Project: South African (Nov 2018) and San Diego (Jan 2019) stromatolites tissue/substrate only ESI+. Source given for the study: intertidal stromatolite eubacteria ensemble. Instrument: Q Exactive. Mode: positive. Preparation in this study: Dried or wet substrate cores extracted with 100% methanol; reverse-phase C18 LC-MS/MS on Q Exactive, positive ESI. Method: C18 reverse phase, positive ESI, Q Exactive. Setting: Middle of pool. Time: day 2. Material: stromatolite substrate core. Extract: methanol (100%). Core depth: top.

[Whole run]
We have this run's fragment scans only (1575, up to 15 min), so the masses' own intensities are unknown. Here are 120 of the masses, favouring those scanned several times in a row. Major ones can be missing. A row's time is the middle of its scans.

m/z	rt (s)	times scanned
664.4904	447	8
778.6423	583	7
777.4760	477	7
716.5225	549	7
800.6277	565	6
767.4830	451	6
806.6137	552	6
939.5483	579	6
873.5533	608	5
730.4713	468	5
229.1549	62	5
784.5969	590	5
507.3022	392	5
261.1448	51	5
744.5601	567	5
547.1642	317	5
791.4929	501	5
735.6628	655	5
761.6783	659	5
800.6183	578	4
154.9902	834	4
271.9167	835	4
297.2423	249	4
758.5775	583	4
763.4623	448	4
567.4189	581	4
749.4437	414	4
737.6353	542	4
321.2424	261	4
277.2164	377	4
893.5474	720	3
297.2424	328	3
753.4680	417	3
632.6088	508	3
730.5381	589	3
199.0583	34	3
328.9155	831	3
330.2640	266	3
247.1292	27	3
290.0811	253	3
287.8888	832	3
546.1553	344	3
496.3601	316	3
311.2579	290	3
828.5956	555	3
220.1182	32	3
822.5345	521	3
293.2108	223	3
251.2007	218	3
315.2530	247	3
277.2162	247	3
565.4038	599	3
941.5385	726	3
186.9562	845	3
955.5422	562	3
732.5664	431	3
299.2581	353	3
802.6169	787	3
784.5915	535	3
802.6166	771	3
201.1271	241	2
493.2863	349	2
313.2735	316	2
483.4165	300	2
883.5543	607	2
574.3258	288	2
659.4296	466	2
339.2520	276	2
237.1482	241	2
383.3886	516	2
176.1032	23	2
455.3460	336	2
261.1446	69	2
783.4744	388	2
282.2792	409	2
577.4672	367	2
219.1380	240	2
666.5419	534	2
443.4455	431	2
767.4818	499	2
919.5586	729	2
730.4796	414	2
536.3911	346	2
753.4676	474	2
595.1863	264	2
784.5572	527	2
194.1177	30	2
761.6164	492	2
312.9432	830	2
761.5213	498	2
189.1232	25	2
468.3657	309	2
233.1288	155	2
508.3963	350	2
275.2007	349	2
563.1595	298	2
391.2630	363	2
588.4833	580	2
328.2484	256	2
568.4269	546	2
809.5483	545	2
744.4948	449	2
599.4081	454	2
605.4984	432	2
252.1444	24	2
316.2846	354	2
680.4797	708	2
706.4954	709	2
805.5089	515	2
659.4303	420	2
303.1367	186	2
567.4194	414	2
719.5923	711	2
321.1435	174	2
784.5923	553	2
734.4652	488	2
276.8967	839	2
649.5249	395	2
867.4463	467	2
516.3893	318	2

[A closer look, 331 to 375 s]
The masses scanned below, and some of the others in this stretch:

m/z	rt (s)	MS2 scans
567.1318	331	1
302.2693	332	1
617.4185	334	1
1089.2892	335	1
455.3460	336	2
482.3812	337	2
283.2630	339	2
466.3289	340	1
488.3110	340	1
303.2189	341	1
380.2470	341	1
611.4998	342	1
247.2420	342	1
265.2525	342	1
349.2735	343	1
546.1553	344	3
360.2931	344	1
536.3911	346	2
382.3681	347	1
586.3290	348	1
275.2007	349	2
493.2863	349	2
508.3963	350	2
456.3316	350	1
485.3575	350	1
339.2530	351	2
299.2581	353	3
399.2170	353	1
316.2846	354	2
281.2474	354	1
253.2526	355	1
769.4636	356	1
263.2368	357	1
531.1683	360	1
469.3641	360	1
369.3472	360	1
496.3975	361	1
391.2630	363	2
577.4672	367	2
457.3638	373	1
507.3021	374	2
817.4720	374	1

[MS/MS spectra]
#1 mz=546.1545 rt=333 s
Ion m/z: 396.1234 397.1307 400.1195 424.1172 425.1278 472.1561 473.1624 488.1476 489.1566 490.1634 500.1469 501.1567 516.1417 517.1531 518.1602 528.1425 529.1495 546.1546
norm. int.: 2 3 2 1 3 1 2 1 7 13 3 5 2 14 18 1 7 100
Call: Precursor loses CO to 518.1602. Ranked ion formulas (unconfirmed): C25H28N3O9S+ 0.49. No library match.

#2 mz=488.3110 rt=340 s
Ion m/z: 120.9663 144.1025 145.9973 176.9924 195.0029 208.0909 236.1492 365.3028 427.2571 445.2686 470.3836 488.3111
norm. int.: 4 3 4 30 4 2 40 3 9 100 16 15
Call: Tentatively the lipid LPE O-18:1 (C23H48NO6P, [M+Na]+).
Annotated peaks:
  488.3111 C23H48NNaO6P+ precursor
  445.2686 C21H43NaO6P+
  427.2571 C21H41NaO5P+
  195.0029 C3H9NaO6P+
  176.9924 C3H7NaO5P+
  145.9973 C2H6NNaO3P+

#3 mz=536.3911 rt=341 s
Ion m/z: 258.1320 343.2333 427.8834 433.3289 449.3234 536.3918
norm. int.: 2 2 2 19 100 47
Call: Ion formula probably C29H55NNaO6+. A better scan would help confirm this.
Annotated peaks:
  536.3918 C29H55NNaO6+ precursor
  449.3234 C25H46NaO5+
  433.3289 C25H46NaO4+

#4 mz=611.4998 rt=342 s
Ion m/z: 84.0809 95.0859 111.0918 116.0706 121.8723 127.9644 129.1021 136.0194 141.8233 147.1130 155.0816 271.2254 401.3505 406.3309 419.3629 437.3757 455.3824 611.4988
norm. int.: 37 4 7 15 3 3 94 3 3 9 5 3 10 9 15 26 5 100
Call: Ion formula probably C35H67N2O6+.
Annotated peaks:
  611.4988 C35H67N2O6+ precursor
  455.3824 C26H51N2O4+
  419.3629 C26H47N2O2+
  406.3309 C25H44NO3+
  155.0816 C7H11N2O2+
  147.1130 C6H15N2O2+
  129.1021 C6H13N2O+
  116.0706 C5H10NO2+
  111.0918 C6H11N2+
  95.0859 C7H11+
  84.0809 C5H10N+

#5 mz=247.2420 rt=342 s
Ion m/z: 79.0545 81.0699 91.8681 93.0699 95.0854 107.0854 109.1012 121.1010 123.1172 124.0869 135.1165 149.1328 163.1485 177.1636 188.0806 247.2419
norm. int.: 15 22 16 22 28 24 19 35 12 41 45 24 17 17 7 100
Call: Composition C18H31+; not identified further.
Annotated peaks:
  247.2419 C18H31+ precursor
  177.1636 C13H21+
  163.1485 C12H19+
  149.1328 C11H17+
  135.1165 C10H15+
  123.1172 C9H15+
  121.1010 C9H13+
  109.1012 C8H13+
  107.0854 C8H11+
  95.0854 C7H11+
  93.0699 C7H9+
  81.0699 C6H9+
  79.0545 C6H7+

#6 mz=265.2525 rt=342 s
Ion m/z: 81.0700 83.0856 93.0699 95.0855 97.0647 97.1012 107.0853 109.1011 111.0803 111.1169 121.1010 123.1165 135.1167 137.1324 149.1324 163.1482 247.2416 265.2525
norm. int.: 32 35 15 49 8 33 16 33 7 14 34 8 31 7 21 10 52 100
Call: Composition C18H33O+; not identified further. Likely class: Fatty Acyls.
Annotated peaks:
  265.2525 C18H33O+ precursor
  247.2416 C18H31+
  163.1482 C12H19+
  149.1324 C11H17+
  137.1324 C10H17+
  135.1167 C10H15+
  123.1165 C9H15+
  121.1010 C9H13+
  111.1169 C8H15+
  111.0803 C7H11O+
  109.1011 C8H13+
  107.0853 C8H11+
  97.1012 C7H13+
  97.0647 C6H9O+
  95.0855 C7H11+
  93.0699 C7H9+
  83.0856 C6H11+
  81.0700 C6H9+

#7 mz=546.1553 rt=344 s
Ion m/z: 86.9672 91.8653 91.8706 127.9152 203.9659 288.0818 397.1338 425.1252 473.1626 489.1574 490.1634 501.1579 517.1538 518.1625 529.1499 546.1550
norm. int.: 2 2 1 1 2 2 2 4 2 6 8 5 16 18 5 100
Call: Ranked ion formulas (unconfirmed): C25H33KNO8S+ 0.31. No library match.

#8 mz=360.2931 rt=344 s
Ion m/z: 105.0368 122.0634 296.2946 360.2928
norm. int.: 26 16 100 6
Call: Ion C20H42NO2S+, likely [M+H]+ of C20H41NO2S; structure open.
Annotated peaks:
  360.2928 C20H42NO2S+ precursor
  296.2946 C19H38NO+
  122.0634 C4H12NOS+
  105.0368 C4H9OS+
Possible structures for C20H41NO2S [M+H]+ (probability):
  CCCCCCCCCCCCCCCC(=O)NCCCS(C)=O (in silico) 0.15
  something else 0.85

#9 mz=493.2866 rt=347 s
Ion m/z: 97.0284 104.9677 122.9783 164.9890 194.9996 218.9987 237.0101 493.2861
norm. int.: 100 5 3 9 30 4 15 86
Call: Low-mass fragments fit 97.0284 C5H5O2+. Ranked ion formulas (unconfirmed): C21H41N4O9+ 0.18. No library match.

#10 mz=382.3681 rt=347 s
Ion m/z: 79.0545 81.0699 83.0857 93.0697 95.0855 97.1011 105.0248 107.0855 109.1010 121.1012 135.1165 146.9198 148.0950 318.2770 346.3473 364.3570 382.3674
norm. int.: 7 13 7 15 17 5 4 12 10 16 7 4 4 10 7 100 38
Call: Ion C24H48NO2+, likely [M+H]+ of C24H47NO2; structure open. Likely class: Fatty Acyls.
Annotated peaks:
  382.3674 C24H48NO2+ precursor
  364.3570 C24H46NO+
  346.3473 C24H44N+
  135.1165 C10H15+
  121.1012 C9H13+
  109.1010 C8H13+
  107.0855 C8H11+
  97.1011 C7H13+
  95.0855 C7H11+
  93.0697 C7H9+
  83.0857 C6H11+
  81.0699 C6H9+
  79.0545 C6H7+

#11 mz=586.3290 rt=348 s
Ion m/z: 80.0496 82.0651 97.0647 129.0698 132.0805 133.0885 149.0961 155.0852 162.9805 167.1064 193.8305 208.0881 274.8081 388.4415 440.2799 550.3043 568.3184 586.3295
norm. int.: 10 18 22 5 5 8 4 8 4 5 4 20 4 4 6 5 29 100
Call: Precursor loses H2O to 568.3184. Low-mass fragments fit 155.0852 C12H11+, 149.0961 C10H13O+, 132.0805 C9H10N+, 129.0698 C10H9+, 97.0647 C6H9O+, 82.0651 C5H8N+, 80.0496 C5H6N+. Ranked ion formulas (unconfirmed): C35H44N3O5+ 0.22. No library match.

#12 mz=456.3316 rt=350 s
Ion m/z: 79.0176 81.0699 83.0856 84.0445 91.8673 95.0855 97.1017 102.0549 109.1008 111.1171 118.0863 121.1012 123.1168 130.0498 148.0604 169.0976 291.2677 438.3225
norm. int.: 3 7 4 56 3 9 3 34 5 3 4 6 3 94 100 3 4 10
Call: Tentatively 2-(3-oxoicosanoylamino)pentanedioic acid, CCCCCCCCCCCCCCCCCC(=O)CC(=O)NC(CCC(=O)O)C(=O)O or a related isomer (C25H45NO6, [M+H]+). Likely class: Carboxylic acids and derivatives.
Annotated peaks:
  438.3225 C25H44NO5+
  148.0604 C5H10NO4+
  130.0498 C5H8NO3+
  121.1012 C9H13+
  118.0863 C5H12NO2+
  109.1008 C8H13+
  102.0549 C4H8NO2+
  95.0855 C7H11+
  84.0445 C4H6NO+
  81.0699 C6H9+
Possible structures for C25H45NO6 [M+H]+ (probability):
  2-(3-oxoicosanoylamino)pentanedioic acid, CCCCCCCCCCCCCCCCCC(=O)CC(=O)NC(CCC(=O)O)C(=O)O 0.13
  something else 0.87

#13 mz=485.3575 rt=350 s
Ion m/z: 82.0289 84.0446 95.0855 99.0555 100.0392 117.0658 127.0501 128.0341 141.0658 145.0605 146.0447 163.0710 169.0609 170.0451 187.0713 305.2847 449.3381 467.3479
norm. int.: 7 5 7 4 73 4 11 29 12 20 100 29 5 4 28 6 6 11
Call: Ion formula probably C26H49N2O6+.
Annotated peaks:
  467.3479 C26H47N2O5+
  449.3381 C26H45N2O4+
  305.2847 C21H37O+
  187.0713 C7H11N2O4+
  169.0609 C7H9N2O3+
  163.0710 C5H11N2O4+
  146.0447 C5H8NO4+
  145.0605 C5H9N2O3+
  141.0658 C6H9N2O2+
  128.0341 C5H6NO3+
  127.0501 C5H7N2O2+
  117.0658 C4H9N2O2+
  100.0392 C4H6NO2+
  95.0855 C7H11+
  84.0446 C4H6NO+
  82.0289 C4H4NO+

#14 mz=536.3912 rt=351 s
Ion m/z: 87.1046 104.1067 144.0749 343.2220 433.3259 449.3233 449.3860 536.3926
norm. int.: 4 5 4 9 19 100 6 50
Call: Ion formula probably C29H55NNaO6+. A better scan would help confirm this.
Annotated peaks:
  536.3926 C29H55NNaO6+ precursor
  449.3233 C25H46NaO5+
  104.1067 C5H14NO+

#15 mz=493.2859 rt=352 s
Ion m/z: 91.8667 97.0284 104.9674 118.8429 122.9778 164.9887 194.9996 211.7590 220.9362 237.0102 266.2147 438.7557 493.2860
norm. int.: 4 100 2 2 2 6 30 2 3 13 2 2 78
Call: Low-mass fragments fit 97.0284 C5H5O2+. Ranked ion formulas (unconfirmed): C31H42O3P+ 0.23. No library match.

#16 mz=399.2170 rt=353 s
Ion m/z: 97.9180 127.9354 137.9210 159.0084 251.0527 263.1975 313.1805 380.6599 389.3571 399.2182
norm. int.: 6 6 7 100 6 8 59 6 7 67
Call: Ion formula probably C19H36NaO5S+.
Annotated peaks:
  399.2182 C19H36NaO5S+ precursor
  313.1805 C15H30NaO3S+
  263.1975 C15H28NaO2+

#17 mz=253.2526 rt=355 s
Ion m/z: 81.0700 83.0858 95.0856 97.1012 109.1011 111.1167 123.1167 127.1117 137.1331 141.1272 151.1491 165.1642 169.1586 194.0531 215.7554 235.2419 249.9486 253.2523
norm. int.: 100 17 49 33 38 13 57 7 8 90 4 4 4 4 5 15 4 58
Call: Composition C17H33O+; not identified further.
Annotated peaks:
  253.2523 C17H33O+ precursor
  235.2419 C17H31+
  169.1586 C11H21O+
  141.1272 C9H17O+
  137.1331 C10H17+
  127.1117 C8H15O+
  123.1167 C9H15+
  111.1167 C8H15+
  109.1011 C8H13+
  97.1012 C7H13+
  95.0856 C7H11+
  83.0858 C6H11+
  81.0700 C6H9+

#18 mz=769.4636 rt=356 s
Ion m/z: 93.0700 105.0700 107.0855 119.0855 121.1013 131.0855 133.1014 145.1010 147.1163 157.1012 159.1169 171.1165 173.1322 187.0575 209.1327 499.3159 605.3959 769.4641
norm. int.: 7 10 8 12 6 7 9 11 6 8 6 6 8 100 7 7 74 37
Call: Ion C46H66NaO8+, likely [M+Na]+ of C46H66O8; structure open. Likely class: Prenol lipids.
Annotated peaks:
  769.4641 C46H66NaO8+ precursor
  605.3959 C40H54NaO3+
  209.1327 C16H17+
  187.0575 C6H12NaO5+
  173.1322 C13H17+
  171.1165 C13H15+
  159.1169 C12H15+
  157.1012 C12H13+
  147.1163 C11H15+
  145.1010 C11H13+
  133.1014 C10H13+
  131.0855 C10H11+
  121.1013 C9H13+
  119.0855 C9H11+
  107.0855 C8H11+
  105.0700 C8H9+
  93.0700 C7H9+

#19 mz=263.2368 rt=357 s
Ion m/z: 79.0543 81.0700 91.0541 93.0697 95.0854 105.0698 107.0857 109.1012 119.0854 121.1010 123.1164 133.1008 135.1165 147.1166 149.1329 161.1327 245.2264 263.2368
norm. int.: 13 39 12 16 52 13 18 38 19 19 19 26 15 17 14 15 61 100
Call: Composition C18H31O+; not identified further.
Annotated peaks:
  263.2368 C18H31O+ precursor
  245.2264 C18H29+
  161.1327 C12H17+
  149.1329 C11H17+
  147.1166 C11H15+
  135.1165 C10H15+
  133.1008 C10H13+
  123.1164 C9H15+
  121.1010 C9H13+
  119.0854 C9H11+
  109.1012 C8H13+
  107.0857 C8H11+
  105.0698 C8H9+
  95.0854 C7H11+
  93.0697 C7H9+
  91.0541 C7H7+
  81.0700 C6H9+
  79.0543 C6H7+

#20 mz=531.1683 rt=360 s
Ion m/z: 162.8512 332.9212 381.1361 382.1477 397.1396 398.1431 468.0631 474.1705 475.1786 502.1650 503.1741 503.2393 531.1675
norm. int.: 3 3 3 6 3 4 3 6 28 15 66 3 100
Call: Precursor loses CO to 503.1741. Ranked ion formulas (unconfirmed): C21H32NaO14+ 0.54. Top candidate: [M+Na]+ of C21H32O14. Assuming C21H32NaO14+: peaks explained: 503.1741 C20H32NaO13+, 475.1786 C19H32NaO12+, 381.1361 C13H26NaO11+. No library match.

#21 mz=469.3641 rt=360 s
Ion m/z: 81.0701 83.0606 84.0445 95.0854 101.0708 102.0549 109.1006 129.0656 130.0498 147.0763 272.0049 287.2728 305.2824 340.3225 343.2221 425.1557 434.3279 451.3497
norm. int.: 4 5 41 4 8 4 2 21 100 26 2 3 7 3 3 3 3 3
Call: Ion C26H49N2O5+, likely [M+H]+ of C26H48N2O5; structure open. Likely class: Carboxylic acids and derivatives.
Annotated peaks:
  147.0763 C5H11N2O3+
  130.0498 C5H8NO3+
  129.0656 C5H9N2O2+
  101.0708 C4H9N2O+
  84.0445 C4H6NO+
  83.0606 C4H7N2+
Possible structures for C26H48N2O5 [M+H]+ (probability):
  CC(=O)CCCCCCCCCCCCCCCCCCC(=O)NC(CCC(N)=O)C(=O)O (in silico) 0.17
  something else 0.83

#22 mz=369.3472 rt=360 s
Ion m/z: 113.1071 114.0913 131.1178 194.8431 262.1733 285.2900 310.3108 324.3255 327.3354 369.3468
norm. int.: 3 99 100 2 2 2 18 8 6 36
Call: Tentatively CCCCCCCCCCCCCCCC(=O)NCCCCNC(C)=O or a related isomer (C22H44N2O2, [M+H]+). The candidate was generated in silico. Likely class: Carboximidic acids and derivatives.
Annotated peaks:
  369.3468 C22H45N2O2+ precursor
  324.3255 C21H42NO+
  310.3108 C20H40NO+
  131.1178 C6H15N2O+
  114.0913 C6H12NO+

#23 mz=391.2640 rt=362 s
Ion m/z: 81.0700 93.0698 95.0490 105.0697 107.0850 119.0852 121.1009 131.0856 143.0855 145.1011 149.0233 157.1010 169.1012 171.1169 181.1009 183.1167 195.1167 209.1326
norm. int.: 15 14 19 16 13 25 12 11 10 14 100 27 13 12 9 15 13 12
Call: Low-mass fragments fit 171.1169 C13H15+, 169.1012 C13H13+, 157.1010 C12H13+, 145.1011 C11H13+, 143.0855 C11H11+, 131.0856 C10H11+, 121.1009 C9H13+, 119.0852 C9H11+, 107.0850 C8H11+, 105.0697 C8H9+, 95.0490 C6H7O+, 93.0698 C7H9+, 81.0700 C6H9+. No confident formula. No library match. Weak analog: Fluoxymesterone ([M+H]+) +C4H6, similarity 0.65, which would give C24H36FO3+.

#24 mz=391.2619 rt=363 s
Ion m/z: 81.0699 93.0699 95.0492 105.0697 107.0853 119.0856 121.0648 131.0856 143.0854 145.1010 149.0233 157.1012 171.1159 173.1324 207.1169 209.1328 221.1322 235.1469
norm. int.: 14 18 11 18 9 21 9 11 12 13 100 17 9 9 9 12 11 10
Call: Ranked ion formulas (unconfirmed): C19H39N2O4S+ 0.52. Top candidate: [M+H]+ of C19H38N2O4S. Assuming C19H39N2O4S+: fragment formulas: 235.1469 C10H23N2O2S+, 221.1322 C9H21N2O2S+, 173.1324 C13H17+, 171.1159 C13H15+, 157.1012 C12H13+, 149.0233 C8H5O3+, 145.1010 C11H13+, 143.0854 C11H11+, 131.0856 C10H11+, 121.0648 C8H9O+, 119.0856 C9H11+, 107.0853 C8H11+, 105.0697 C8H9+, 95.0492 C6H7O+, 93.0699 C7H9+, 81.0699 C6H9+. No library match.

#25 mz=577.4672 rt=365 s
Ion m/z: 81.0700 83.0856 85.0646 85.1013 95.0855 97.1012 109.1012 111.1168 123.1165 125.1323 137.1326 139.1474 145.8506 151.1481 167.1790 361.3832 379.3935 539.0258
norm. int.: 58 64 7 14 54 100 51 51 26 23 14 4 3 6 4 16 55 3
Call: [M+H]+ of C32H64O8; probably CC(O)CCCCCCCCCCCCCCCCCCCCCC(O)CCOC1OC(CO)C(O)C(O)C1O or a near isomer. Likely class: Fatty Acyls.
Annotated peaks:
  379.3935 C26H51O+
  151.1481 C11H19+
  139.1474 C10H19+
  137.1326 C10H17+
  125.1323 C9H17+
  123.1165 C9H15+
  111.1168 C8H15+
  109.1012 C8H13+
  97.1012 C7H13+
  95.0855 C7H11+
  85.1013 C6H13+
  85.0646 C5H9O+
  83.0856 C6H11+
  81.0700 C6H9+

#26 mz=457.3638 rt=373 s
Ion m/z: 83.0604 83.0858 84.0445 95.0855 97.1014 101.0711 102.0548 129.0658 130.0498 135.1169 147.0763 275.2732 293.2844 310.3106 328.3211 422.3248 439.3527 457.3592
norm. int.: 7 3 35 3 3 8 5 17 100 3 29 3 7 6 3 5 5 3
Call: Ion C25H49N2O5+, likely [M+H]+ of C25H48N2O5; structure open. Likely class: Carboxylic acids and derivatives.
Annotated peaks:
  457.3592 C25H49N2O5+ precursor
  439.3527 C25H47N2O4+
  422.3248 C25H44NO4+
  310.3106 C20H40NO+
  293.2844 C20H37O+
  147.0763 C5H11N2O3+
  130.0498 C5H8NO3+
  129.0658 C5H9N2O2+
  102.0548 C4H8NO2+
  101.0711 C4H9N2O+
  84.0445 C4H6NO+
  83.0604 C4H7N2+
Possible structures for C25H48N2O5 [M+H]+ (probability):
  CCCCCCCCCCCCCCCCCC(O)CC(=O)NC(CCC(N)=O)C(=O)O (in silico) 0.20
  something else 0.80

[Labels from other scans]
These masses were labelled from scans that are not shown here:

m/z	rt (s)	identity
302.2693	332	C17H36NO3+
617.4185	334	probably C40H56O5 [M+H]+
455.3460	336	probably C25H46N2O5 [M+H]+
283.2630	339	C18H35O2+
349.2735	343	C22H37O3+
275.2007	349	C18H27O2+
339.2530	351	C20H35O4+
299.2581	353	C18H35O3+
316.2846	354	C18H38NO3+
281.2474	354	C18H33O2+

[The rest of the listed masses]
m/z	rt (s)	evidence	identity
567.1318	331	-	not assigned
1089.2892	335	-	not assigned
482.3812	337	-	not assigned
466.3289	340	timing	probably [M+H]+ of the molecule that gives 488.3110 (tentatively LPE O-18:1)
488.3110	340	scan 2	tentatively LPE O-18:1, C23H48NO6P [M+Na]+
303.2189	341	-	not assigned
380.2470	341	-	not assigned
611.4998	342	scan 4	tentatively C35H67N2O6+
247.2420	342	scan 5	C18H31+
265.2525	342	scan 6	C18H33O+
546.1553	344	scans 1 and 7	not assigned
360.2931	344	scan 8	probably C20H41NO2S [M+H]+
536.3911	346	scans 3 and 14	tentatively C29H55NNaO6+
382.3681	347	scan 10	probably C24H47NO2 [M+H]+
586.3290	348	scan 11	not assigned
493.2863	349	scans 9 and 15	not assigned
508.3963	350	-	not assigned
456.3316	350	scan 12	tentatively 2-(3-oxoicosanoylamino)pentanedioic acid or an isomer, C25H45NO6 [M+H]+
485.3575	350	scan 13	tentatively C26H49N2O6+
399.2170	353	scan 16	tentatively C19H36NaO5S+
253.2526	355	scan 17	C17H33O+
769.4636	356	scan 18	probably C46H66O8 [M+Na]+
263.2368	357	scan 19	C18H31O+
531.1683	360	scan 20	not assigned
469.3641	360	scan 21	probably C26H48N2O5 [M+H]+
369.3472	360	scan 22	tentatively CCCCCCCCCCCCCCCC(=O)NCCCCNC(C)=O or an isomer, C22H44N2O2 [M+H]+
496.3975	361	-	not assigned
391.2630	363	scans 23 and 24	not assigned
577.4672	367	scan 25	likely CC(O)CCCCCCCCCCCCCCCCCCCCCC(O)CCOC1OC(CO)C(O)C(O)C1O or an isomer, C32H64O8 [M+H]+
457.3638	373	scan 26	probably C25H48N2O5 [M+H]+
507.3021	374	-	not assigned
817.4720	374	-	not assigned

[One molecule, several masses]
- At 340 s, 2 masses probably come from one molecule, tentatively LPE O-18:1 (C23H48NO6P): 488.3110 [M+Na]+ and 466.3289 [M+H]+.